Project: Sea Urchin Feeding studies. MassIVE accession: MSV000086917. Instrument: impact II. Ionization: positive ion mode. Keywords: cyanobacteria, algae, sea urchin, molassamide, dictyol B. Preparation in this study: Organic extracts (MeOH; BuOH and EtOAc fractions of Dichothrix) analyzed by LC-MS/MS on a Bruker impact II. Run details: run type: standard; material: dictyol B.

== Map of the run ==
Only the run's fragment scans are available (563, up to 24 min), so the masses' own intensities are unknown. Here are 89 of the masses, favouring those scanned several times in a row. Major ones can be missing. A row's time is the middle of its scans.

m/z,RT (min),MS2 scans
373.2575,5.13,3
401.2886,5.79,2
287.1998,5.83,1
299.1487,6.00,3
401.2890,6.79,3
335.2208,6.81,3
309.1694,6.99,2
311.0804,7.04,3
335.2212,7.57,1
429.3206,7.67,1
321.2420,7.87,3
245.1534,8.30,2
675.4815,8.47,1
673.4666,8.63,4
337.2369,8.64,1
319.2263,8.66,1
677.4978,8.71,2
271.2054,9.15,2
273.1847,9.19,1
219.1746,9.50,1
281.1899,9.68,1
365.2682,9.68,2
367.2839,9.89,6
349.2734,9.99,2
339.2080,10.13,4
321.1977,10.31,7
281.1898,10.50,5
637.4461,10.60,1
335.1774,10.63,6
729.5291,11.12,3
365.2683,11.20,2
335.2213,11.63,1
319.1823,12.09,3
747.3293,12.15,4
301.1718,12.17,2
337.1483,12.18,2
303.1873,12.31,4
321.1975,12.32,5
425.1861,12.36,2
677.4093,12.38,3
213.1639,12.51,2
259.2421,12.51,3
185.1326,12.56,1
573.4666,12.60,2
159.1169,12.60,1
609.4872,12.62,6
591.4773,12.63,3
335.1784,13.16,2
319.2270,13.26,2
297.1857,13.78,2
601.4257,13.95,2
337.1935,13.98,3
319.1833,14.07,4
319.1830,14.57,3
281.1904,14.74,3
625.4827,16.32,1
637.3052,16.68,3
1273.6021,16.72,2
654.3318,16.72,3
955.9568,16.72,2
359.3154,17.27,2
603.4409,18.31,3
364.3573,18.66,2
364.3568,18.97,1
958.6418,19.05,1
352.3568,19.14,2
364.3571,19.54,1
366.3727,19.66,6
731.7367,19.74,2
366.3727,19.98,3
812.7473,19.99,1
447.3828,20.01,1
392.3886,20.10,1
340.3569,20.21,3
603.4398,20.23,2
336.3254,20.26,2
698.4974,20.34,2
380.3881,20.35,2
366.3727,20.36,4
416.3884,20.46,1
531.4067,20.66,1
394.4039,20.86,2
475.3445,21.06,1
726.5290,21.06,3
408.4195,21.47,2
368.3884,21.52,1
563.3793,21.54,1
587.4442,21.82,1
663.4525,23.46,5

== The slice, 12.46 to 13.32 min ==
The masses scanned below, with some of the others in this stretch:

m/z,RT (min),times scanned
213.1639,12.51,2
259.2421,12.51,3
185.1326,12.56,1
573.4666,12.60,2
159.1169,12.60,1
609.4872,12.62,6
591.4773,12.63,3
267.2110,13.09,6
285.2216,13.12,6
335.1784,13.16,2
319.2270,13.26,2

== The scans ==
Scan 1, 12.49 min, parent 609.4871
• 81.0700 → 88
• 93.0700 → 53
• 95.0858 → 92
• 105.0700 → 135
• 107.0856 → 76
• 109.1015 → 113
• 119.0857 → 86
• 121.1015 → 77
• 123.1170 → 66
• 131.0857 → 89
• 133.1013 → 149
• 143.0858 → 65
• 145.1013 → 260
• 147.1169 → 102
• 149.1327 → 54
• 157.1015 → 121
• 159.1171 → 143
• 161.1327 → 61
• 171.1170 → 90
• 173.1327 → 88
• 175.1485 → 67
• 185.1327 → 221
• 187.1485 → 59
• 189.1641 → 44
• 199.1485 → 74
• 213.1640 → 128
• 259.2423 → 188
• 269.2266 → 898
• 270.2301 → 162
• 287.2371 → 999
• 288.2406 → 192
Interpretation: Composition C40H65O4+; not identified further. Confidence 0.98. Class: Prenol lipids.
Assigned peaks:
m/z 81.0700 C6H9+
m/z 93.0700 C7H9+
m/z 95.0858 C7H11+
m/z 105.0700 C8H9+
m/z 107.0856 C8H11+
m/z 109.1015 C8H13+
m/z 119.0857 C9H11+
m/z 123.1170 C9H15+
m/z 149.1327 C11H17+
m/z 161.1327 C12H17+
m/z 175.1485 C13H19+
m/z 189.1641 C14H21+
m/z 213.1640 C16H21+
m/z 259.2423 C19H31+
m/z 269.2266 C20H29+
m/z 287.2371 C20H31O+

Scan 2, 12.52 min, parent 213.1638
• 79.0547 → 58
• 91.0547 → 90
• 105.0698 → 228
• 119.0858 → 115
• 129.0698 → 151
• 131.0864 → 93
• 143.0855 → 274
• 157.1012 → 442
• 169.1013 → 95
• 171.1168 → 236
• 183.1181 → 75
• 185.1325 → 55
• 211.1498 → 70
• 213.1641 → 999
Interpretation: Composition C16H21+; not identified further. Confidence 0.99.
Assigned peaks:
m/z 79.0547 C6H7+
m/z 91.0547 C7H7+
m/z 105.0698 C8H9+
m/z 119.0858 C9H11+
m/z 129.0698 C10H9+
m/z 213.1641 C16H21+ precursor

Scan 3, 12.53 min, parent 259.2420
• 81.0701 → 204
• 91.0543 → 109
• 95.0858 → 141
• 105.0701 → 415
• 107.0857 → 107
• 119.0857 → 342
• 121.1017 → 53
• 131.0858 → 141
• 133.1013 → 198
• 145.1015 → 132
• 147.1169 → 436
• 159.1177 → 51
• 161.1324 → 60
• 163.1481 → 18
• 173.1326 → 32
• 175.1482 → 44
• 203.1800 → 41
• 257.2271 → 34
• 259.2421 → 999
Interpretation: Composition C19H31+; not identified further. Confidence 1.00.
Assigned peaks:
m/z 81.0701 C6H9+
m/z 91.0543 C7H7+
m/z 95.0858 C7H11+
m/z 105.0701 C8H9+
m/z 107.0857 C8H11+
m/z 119.0857 C9H11+
m/z 161.1324 C12H17+
m/z 163.1481 C12H19+
m/z 175.1482 C13H19+
m/z 203.1800 C15H23+
m/z 259.2421 C19H31+ precursor

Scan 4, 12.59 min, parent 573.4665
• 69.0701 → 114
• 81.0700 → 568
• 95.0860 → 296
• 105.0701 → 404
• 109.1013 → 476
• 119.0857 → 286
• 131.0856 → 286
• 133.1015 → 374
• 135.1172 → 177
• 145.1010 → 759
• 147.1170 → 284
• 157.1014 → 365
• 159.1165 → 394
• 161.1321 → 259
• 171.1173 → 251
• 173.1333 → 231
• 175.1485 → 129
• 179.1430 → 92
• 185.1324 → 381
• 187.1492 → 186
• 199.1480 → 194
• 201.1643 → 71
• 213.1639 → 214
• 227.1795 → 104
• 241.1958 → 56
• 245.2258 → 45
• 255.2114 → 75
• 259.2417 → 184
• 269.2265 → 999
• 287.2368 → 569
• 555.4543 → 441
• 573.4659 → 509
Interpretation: Ion formula probably C40H61O2+. Confidence 0.89.
Assigned peaks:
m/z 69.0701 C5H9+
m/z 81.0700 C6H9+
m/z 95.0860 C7H11+
m/z 105.0701 C8H9+
m/z 109.1013 C8H13+
m/z 119.0857 C9H11+
m/z 135.1172 C10H15+
m/z 161.1321 C12H17+
m/z 175.1485 C13H19+
m/z 179.1430 C12H19O+
m/z 201.1643 C15H21+
m/z 213.1639 C16H21+
m/z 227.1795 C17H23+
m/z 241.1958 C18H25+
m/z 245.2258 C18H29+
m/z 255.2114 C19H27+
m/z 259.2417 C19H31+
m/z 269.2265 C20H29+
m/z 287.2368 C20H31O+
m/z 555.4543 C40H59O+
m/z 573.4659 C40H61O2+ precursor

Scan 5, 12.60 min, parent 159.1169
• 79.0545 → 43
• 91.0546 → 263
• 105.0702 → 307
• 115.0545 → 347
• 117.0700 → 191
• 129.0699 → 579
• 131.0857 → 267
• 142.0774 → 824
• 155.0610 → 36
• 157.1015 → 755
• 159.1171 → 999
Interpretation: Ion formula probably C12H15+. Confidence 0.84.
Assigned peaks:
m/z 79.0545 C6H7+
m/z 91.0546 C7H7+
m/z 105.0702 C8H9+
m/z 115.0545 C9H7+
m/z 117.0700 C9H9+
m/z 129.0699 C10H9+

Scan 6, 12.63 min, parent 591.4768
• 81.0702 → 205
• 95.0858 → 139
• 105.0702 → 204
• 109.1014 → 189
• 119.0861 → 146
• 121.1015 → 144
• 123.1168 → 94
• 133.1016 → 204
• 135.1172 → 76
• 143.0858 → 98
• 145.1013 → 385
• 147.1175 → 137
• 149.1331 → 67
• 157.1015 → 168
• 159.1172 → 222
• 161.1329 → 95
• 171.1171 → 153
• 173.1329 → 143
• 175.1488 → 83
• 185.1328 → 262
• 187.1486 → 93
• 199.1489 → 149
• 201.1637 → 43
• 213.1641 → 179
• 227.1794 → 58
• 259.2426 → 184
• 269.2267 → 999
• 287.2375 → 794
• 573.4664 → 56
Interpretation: Ion formula probably C40H63O3+. This ion alone may not settle the call. Confidence 0.82.
Assigned peaks:
m/z 81.0702 C6H9+
m/z 95.0858 C7H11+
m/z 105.0702 C8H9+
m/z 109.1014 C8H13+
m/z 119.0861 C9H11+
m/z 123.1168 C9H15+
m/z 135.1172 C10H15+
m/z 149.1331 C11H17+
m/z 161.1329 C12H17+
m/z 175.1488 C13H19+
m/z 201.1637 C15H21+
m/z 213.1641 C16H21+
m/z 227.1794 C17H23+
m/z 259.2426 C19H31+
m/z 269.2267 C20H29+
m/z 287.2375 C20H31O+
m/z 573.4664 C40H61O2+

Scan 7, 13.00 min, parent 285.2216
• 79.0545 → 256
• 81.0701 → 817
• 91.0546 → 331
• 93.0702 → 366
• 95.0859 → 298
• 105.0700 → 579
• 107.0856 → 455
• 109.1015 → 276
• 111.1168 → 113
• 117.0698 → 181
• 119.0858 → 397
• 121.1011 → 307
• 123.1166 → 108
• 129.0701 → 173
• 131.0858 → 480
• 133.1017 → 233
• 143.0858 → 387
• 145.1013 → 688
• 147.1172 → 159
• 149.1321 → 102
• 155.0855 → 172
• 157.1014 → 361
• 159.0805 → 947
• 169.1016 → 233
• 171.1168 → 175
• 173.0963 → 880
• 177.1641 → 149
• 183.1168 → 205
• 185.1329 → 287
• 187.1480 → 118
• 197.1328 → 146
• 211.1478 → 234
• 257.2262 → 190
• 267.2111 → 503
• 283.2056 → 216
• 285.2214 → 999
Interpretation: Composition C20H29O+; not identified further. Confidence 1.00.
Assigned peaks:
m/z 79.0545 C6H7+
m/z 81.0701 C6H9+
m/z 91.0546 C7H7+
m/z 93.0702 C7H9+
m/z 95.0859 C7H11+
m/z 105.0700 C8H9+
m/z 107.0856 C8H11+
m/z 109.1015 C8H13+
m/z 111.1168 C8H15+
m/z 117.0698 C9H9+
m/z 119.0858 C9H11+
m/z 123.1166 C9H15+
m/z 129.0701 C10H9+
m/z 149.1321 C11H17+
m/z 159.0805 C11H11O+
m/z 173.0963 C12H13O+
m/z 177.1641 C13H21+
m/z 257.2262 C19H29+
m/z 267.2111 C20H27+
m/z 285.2214 C20H29O+ precursor

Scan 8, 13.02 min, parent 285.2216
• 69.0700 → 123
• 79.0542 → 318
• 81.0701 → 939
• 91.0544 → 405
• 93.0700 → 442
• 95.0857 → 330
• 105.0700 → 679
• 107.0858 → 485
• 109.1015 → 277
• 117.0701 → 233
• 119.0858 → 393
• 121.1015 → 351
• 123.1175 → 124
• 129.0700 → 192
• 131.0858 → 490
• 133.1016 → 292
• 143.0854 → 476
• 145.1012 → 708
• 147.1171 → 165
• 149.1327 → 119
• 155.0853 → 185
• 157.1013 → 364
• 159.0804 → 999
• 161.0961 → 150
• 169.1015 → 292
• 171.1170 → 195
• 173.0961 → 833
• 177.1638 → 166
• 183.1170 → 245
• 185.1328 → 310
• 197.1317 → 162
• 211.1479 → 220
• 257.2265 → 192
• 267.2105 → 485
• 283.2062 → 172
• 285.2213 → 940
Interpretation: Composition C20H29O+; not identified further. Confidence 1.00.
Assigned peaks:
m/z 69.0700 C5H9+
m/z 79.0542 C6H7+
m/z 81.0701 C6H9+
m/z 91.0544 C7H7+
m/z 93.0700 C7H9+
m/z 95.0857 C7H11+
m/z 105.0700 C8H9+
m/z 107.0858 C8H11+
m/z 109.1015 C8H13+
m/z 117.0701 C9H9+
m/z 119.0858 C9H11+
m/z 123.1175 C9H15+
m/z 129.0700 C10H9+
m/z 149.1327 C11H17+
m/z 159.0804 C11H11O+
m/z 161.0961 C11H13O+
m/z 173.0961 C12H13O+
m/z 177.1638 C13H21+
m/z 257.2265 C19H29+
m/z 267.2105 C20H27+
m/z 285.2213 C20H29O+ precursor

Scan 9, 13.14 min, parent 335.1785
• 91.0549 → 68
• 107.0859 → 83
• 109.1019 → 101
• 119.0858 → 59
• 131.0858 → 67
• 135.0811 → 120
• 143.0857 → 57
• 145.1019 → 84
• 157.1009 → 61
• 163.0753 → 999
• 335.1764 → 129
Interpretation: Small ions: 135.0811 C9H11O+, 119.0858 C9H11+, 109.1019 C8H13+, 107.0859 C8H11+, 91.0549 C7H7+.

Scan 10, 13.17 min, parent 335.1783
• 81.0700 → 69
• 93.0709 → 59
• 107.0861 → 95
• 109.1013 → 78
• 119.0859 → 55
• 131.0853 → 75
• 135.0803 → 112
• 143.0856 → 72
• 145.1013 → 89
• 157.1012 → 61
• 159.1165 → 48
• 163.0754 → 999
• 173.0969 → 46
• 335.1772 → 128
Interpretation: Formula candidates: C18H27N2O2S+ 0.33. Small ions: 119.0859 C9H11+, 109.1013 C8H13+, 107.0861 C8H11+, 81.0700 C6H9+.

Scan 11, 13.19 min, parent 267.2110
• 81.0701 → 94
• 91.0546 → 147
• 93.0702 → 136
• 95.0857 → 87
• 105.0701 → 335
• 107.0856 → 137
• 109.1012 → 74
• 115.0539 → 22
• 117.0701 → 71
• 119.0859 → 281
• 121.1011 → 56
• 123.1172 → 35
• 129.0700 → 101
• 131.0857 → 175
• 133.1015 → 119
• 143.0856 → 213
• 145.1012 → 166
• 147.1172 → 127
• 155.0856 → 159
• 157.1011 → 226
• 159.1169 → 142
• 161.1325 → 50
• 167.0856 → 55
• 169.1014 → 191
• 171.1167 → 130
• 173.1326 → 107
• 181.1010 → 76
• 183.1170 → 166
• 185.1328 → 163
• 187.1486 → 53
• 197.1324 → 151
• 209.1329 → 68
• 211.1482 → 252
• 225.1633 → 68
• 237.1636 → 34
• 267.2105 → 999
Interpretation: Composition C20H27+; not identified further. Confidence 1.00.
Assigned peaks:
m/z 81.0701 C6H9+
m/z 91.0546 C7H7+
m/z 93.0702 C7H9+
m/z 95.0857 C7H11+
m/z 105.0701 C8H9+
m/z 107.0856 C8H11+
m/z 109.1012 C8H13+
m/z 115.0539 C9H7+
m/z 117.0701 C9H9+
m/z 119.0859 C9H11+
m/z 123.1172 C9H15+
m/z 129.0700 C10H9+
m/z 161.1325 C12H17+
m/z 167.0856 C13H11+
m/z 181.1010 C14H13+
m/z 209.1329 C16H17+
m/z 225.1633 C17H21+
m/z 237.1636 C18H21+
m/z 267.2105 C20H27+ precursor

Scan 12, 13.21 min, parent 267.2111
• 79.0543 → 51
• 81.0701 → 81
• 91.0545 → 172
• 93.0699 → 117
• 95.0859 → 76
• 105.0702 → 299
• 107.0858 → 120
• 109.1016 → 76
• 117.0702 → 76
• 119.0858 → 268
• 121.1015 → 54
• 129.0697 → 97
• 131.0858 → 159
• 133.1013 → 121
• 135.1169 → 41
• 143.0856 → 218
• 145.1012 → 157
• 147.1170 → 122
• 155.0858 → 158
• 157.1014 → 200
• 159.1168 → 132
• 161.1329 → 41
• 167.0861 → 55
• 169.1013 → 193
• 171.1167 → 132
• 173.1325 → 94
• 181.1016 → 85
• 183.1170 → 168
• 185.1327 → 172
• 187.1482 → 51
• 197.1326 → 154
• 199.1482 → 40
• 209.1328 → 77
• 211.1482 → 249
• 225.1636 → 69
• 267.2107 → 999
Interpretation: Composition C20H27+; not identified further. Confidence 1.00.
Assigned peaks:
m/z 79.0543 C6H7+
m/z 81.0701 C6H9+
m/z 91.0545 C7H7+
m/z 93.0699 C7H9+
m/z 95.0859 C7H11+
m/z 105.0702 C8H9+
m/z 107.0858 C8H11+
m/z 109.1016 C8H13+
m/z 117.0702 C9H9+
m/z 119.0858 C9H11+
m/z 129.0697 C10H9+
m/z 135.1169 C10H15+
m/z 161.1329 C12H17+
m/z 167.0861 C13H11+
m/z 181.1016 C14H13+
m/z 209.1328 C16H17+
m/z 225.1636 C17H21+
m/z 267.2107 C20H27+ precursor

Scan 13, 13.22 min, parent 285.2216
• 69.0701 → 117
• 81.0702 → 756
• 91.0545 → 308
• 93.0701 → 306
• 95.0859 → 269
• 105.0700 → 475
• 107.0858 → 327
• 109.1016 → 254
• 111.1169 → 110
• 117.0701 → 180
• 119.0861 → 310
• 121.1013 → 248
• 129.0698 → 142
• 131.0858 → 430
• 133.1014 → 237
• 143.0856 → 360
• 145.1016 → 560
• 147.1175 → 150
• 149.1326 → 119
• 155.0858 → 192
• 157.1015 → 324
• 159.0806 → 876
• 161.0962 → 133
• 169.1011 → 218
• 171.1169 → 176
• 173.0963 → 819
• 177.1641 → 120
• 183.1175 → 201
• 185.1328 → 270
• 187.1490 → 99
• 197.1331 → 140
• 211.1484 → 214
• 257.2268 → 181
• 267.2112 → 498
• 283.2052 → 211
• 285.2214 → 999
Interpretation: Composition C20H29O+; not identified further. Confidence 1.00.
Assigned peaks:
m/z 69.0701 C5H9+
m/z 81.0702 C6H9+
m/z 91.0545 C7H7+
m/z 93.0701 C7H9+
m/z 95.0859 C7H11+
m/z 105.0700 C8H9+
m/z 107.0858 C8H11+
m/z 109.1016 C8H13+
m/z 111.1169 C8H15+
m/z 117.0701 C9H9+
m/z 119.0861 C9H11+
m/z 129.0698 C10H9+
m/z 149.1326 C11H17+
m/z 159.0806 C11H11O+
m/z 161.0962 C11H13O+
m/z 173.0963 C12H13O+
m/z 177.1641 C13H21+
m/z 257.2268 C19H29+
m/z 267.2112 C20H27+
m/z 285.2214 C20H29O+ precursor

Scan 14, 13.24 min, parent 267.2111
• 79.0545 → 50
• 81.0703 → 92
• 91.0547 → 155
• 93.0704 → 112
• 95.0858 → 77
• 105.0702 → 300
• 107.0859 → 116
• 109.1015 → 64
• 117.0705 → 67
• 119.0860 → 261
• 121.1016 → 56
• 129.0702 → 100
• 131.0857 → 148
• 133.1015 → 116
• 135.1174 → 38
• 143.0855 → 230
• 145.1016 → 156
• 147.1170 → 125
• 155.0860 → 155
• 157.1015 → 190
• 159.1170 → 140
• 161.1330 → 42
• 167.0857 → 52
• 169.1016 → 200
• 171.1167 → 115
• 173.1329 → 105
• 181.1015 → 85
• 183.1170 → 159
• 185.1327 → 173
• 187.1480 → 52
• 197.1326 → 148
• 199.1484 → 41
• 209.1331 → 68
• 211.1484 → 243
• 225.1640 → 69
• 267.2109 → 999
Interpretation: Composition C20H27+; not identified further. Confidence 1.00.
Assigned peaks:
m/z 79.0545 C6H7+
m/z 81.0703 C6H9+
m/z 91.0547 C7H7+
m/z 93.0704 C7H9+
m/z 95.0858 C7H11+
m/z 105.0702 C8H9+
m/z 107.0859 C8H11+
m/z 109.1015 C8H13+
m/z 117.0705 C9H9+
m/z 119.0860 C9H11+
m/z 129.0702 C10H9+
m/z 135.1174 C10H15+
m/z 161.1330 C12H17+
m/z 167.0857 C13H11+
m/z 181.1015 C14H13+
m/z 209.1331 C16H17+
m/z 225.1640 C17H21+
m/z 267.2109 C20H27+ precursor

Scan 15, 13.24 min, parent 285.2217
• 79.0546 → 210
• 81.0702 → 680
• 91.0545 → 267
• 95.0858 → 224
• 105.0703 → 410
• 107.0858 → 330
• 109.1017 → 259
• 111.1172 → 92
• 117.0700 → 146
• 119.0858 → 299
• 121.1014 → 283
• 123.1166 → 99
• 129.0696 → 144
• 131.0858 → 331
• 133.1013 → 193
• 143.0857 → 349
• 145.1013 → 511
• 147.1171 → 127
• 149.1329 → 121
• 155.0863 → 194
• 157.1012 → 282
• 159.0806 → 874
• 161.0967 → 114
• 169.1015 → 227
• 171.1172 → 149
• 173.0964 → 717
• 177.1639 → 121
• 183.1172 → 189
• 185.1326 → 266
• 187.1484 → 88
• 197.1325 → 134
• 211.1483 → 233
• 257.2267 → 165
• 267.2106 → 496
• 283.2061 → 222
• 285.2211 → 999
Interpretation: Composition C20H29O+; not identified further. Confidence 1.00.
Assigned peaks:
m/z 79.0546 C6H7+
m/z 81.0702 C6H9+
m/z 91.0545 C7H7+
m/z 95.0858 C7H11+
m/z 105.0703 C8H9+
m/z 107.0858 C8H11+
m/z 109.1017 C8H13+
m/z 111.1172 C8H15+
m/z 117.0700 C9H9+
m/z 119.0858 C9H11+
m/z 123.1166 C9H15+
m/z 129.0696 C10H9+
m/z 149.1329 C11H17+
m/z 159.0806 C11H11O+
m/z 161.0967 C11H13O+
m/z 173.0964 C12H13O+
m/z 177.1639 C13H21+
m/z 257.2267 C19H29+
m/z 267.2106 C20H27+
m/z 285.2211 C20H29O+ precursor

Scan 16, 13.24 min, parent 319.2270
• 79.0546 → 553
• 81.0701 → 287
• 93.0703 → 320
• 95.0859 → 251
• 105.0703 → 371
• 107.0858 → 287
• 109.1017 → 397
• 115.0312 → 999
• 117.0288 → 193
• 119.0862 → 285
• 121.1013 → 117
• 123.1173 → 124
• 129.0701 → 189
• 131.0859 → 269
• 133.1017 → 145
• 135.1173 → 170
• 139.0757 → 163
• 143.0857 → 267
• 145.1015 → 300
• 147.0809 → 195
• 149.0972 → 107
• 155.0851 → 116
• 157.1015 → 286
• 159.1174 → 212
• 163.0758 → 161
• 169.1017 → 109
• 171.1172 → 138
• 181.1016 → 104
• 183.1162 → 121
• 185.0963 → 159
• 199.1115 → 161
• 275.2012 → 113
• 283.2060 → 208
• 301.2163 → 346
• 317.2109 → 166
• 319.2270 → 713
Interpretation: Composition C20H31O3+; not identified further. Confidence 1.00.
Structure candidates for C20H32O4 [M+H-H2O]+, most likely first:
Prostaglandin F2-alpha 1,15-lactone, CCCCCC1C=CC2C(O)CC(O)C2CC=CCCCC(=O)O1: 0.06
PGB1, CCCCCC(O)C=CC1=C(CCCCCCC(=O)O)C(=O)CC1: 0.04
other: 0.90
Assigned peaks:
m/z 79.0546 C6H7+
m/z 81.0701 C6H9+
m/z 93.0703 C7H9+
m/z 95.0859 C7H11+
m/z 105.0703 C8H9+
m/z 107.0858 C8H11+
m/z 109.1017 C8H13+
m/z 119.0862 C9H11+
m/z 123.1173 C9H15+
m/z 129.0701 C10H9+
m/z 135.1173 C10H15+
m/z 139.0757 C8H11O2+
m/z 147.0809 C10H11O+
m/z 163.0758 C10H11O2+
m/z 275.2012 C18H27O2+
m/z 283.2060 C20H27O+
m/z 301.2163 C20H29O2+
m/z 319.2270 C20H31O3+ precursor

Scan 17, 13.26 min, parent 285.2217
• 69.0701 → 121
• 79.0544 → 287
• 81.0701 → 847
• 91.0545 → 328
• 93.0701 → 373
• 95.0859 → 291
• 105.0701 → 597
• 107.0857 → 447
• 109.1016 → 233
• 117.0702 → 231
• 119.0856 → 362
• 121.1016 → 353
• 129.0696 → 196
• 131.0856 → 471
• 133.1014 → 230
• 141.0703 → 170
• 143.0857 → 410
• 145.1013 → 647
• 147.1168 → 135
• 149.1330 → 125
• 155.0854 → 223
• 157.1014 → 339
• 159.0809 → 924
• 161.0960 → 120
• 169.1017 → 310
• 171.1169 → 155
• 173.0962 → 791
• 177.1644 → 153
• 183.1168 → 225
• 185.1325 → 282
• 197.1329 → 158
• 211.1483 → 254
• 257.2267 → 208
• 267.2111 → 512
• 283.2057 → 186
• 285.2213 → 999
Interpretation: Composition C20H29O+; not identified further. Confidence 1.00.
Assigned peaks:
m/z 69.0701 C5H9+
m/z 79.0544 C6H7+
m/z 81.0701 C6H9+
m/z 91.0545 C7H7+
m/z 93.0701 C7H9+
m/z 95.0859 C7H11+
m/z 105.0701 C8H9+
m/z 107.0857 C8H11+
m/z 109.1016 C8H13+
m/z 117.0702 C9H9+
m/z 119.0856 C9H11+
m/z 129.0696 C10H9+
m/z 141.0703 C11H9+
m/z 149.1330 C11H17+
m/z 159.0809 C11H11O+
m/z 161.0960 C11H13O+
m/z 173.0962 C12H13O+
m/z 177.1644 C13H21+
m/z 257.2267 C19H29+
m/z 267.2111 C20H27+
m/z 285.2213 C20H29O+ precursor

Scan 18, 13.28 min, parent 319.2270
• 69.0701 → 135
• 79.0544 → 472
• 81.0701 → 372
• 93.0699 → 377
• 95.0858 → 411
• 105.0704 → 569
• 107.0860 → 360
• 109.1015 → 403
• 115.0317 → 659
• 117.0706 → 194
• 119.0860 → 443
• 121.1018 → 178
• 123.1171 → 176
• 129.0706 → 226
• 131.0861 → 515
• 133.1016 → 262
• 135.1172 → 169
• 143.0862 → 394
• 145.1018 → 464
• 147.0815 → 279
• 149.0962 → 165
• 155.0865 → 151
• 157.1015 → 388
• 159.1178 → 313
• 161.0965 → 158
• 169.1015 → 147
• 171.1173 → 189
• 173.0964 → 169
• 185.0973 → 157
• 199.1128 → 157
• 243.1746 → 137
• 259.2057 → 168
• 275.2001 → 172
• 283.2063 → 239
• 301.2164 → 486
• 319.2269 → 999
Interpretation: Composition C20H31O3+; not identified further. Confidence 1.00.
Structure candidates for C20H32O4 [M+H-H2O]+, most likely first:
Prostaglandin F2-alpha 1,15-lactone, CCCCCC1C=CC2C(O)CC(O)C2CC=CCCCC(=O)O1: 0.06
PGB1, CCCCCC(O)C=CC1=C(CCCCCCC(=O)O)C(=O)CC1: 0.04
other: 0.90
Assigned peaks:
m/z 69.0701 C5H9+
m/z 79.0544 C6H7+
m/z 81.0701 C6H9+
m/z 93.0699 C7H9+
m/z 95.0858 C7H11+
m/z 105.0704 C8H9+
m/z 107.0860 C8H11+
m/z 109.1015 C8H13+
m/z 117.0706 C9H9+
m/z 119.0860 C9H11+
m/z 123.1171 C9H15+
m/z 129.0706 C10H9+
m/z 135.1172 C10H15+
m/z 149.0962 C10H13O+
m/z 161.0965 C11H13O+
m/z 173.0964 C12H13O+
m/z 243.1746 C17H23O+
m/z 259.2057 C18H27O+
m/z 275.2001 C18H27O2+
m/z 283.2063 C20H27O+
m/z 301.2164 C20H29O2+
m/z 319.2269 C20H31O3+ precursor

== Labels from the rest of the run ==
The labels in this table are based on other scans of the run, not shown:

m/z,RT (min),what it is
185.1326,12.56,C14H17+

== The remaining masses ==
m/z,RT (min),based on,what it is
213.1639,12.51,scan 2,C16H21+
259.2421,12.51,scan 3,C19H31+
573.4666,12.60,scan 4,tentatively C40H61O2+
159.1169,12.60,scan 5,tentatively C12H15+
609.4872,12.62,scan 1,C40H65O4+
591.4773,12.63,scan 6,tentatively C40H63O3+
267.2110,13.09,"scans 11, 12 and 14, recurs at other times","C20H27+ (perhaps background, or a peak's tail)"
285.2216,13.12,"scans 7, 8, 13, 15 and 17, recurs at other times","C20H29O+ (perhaps background, or a peak's tail)"
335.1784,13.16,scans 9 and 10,unassigned
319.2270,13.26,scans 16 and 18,C20H31O3+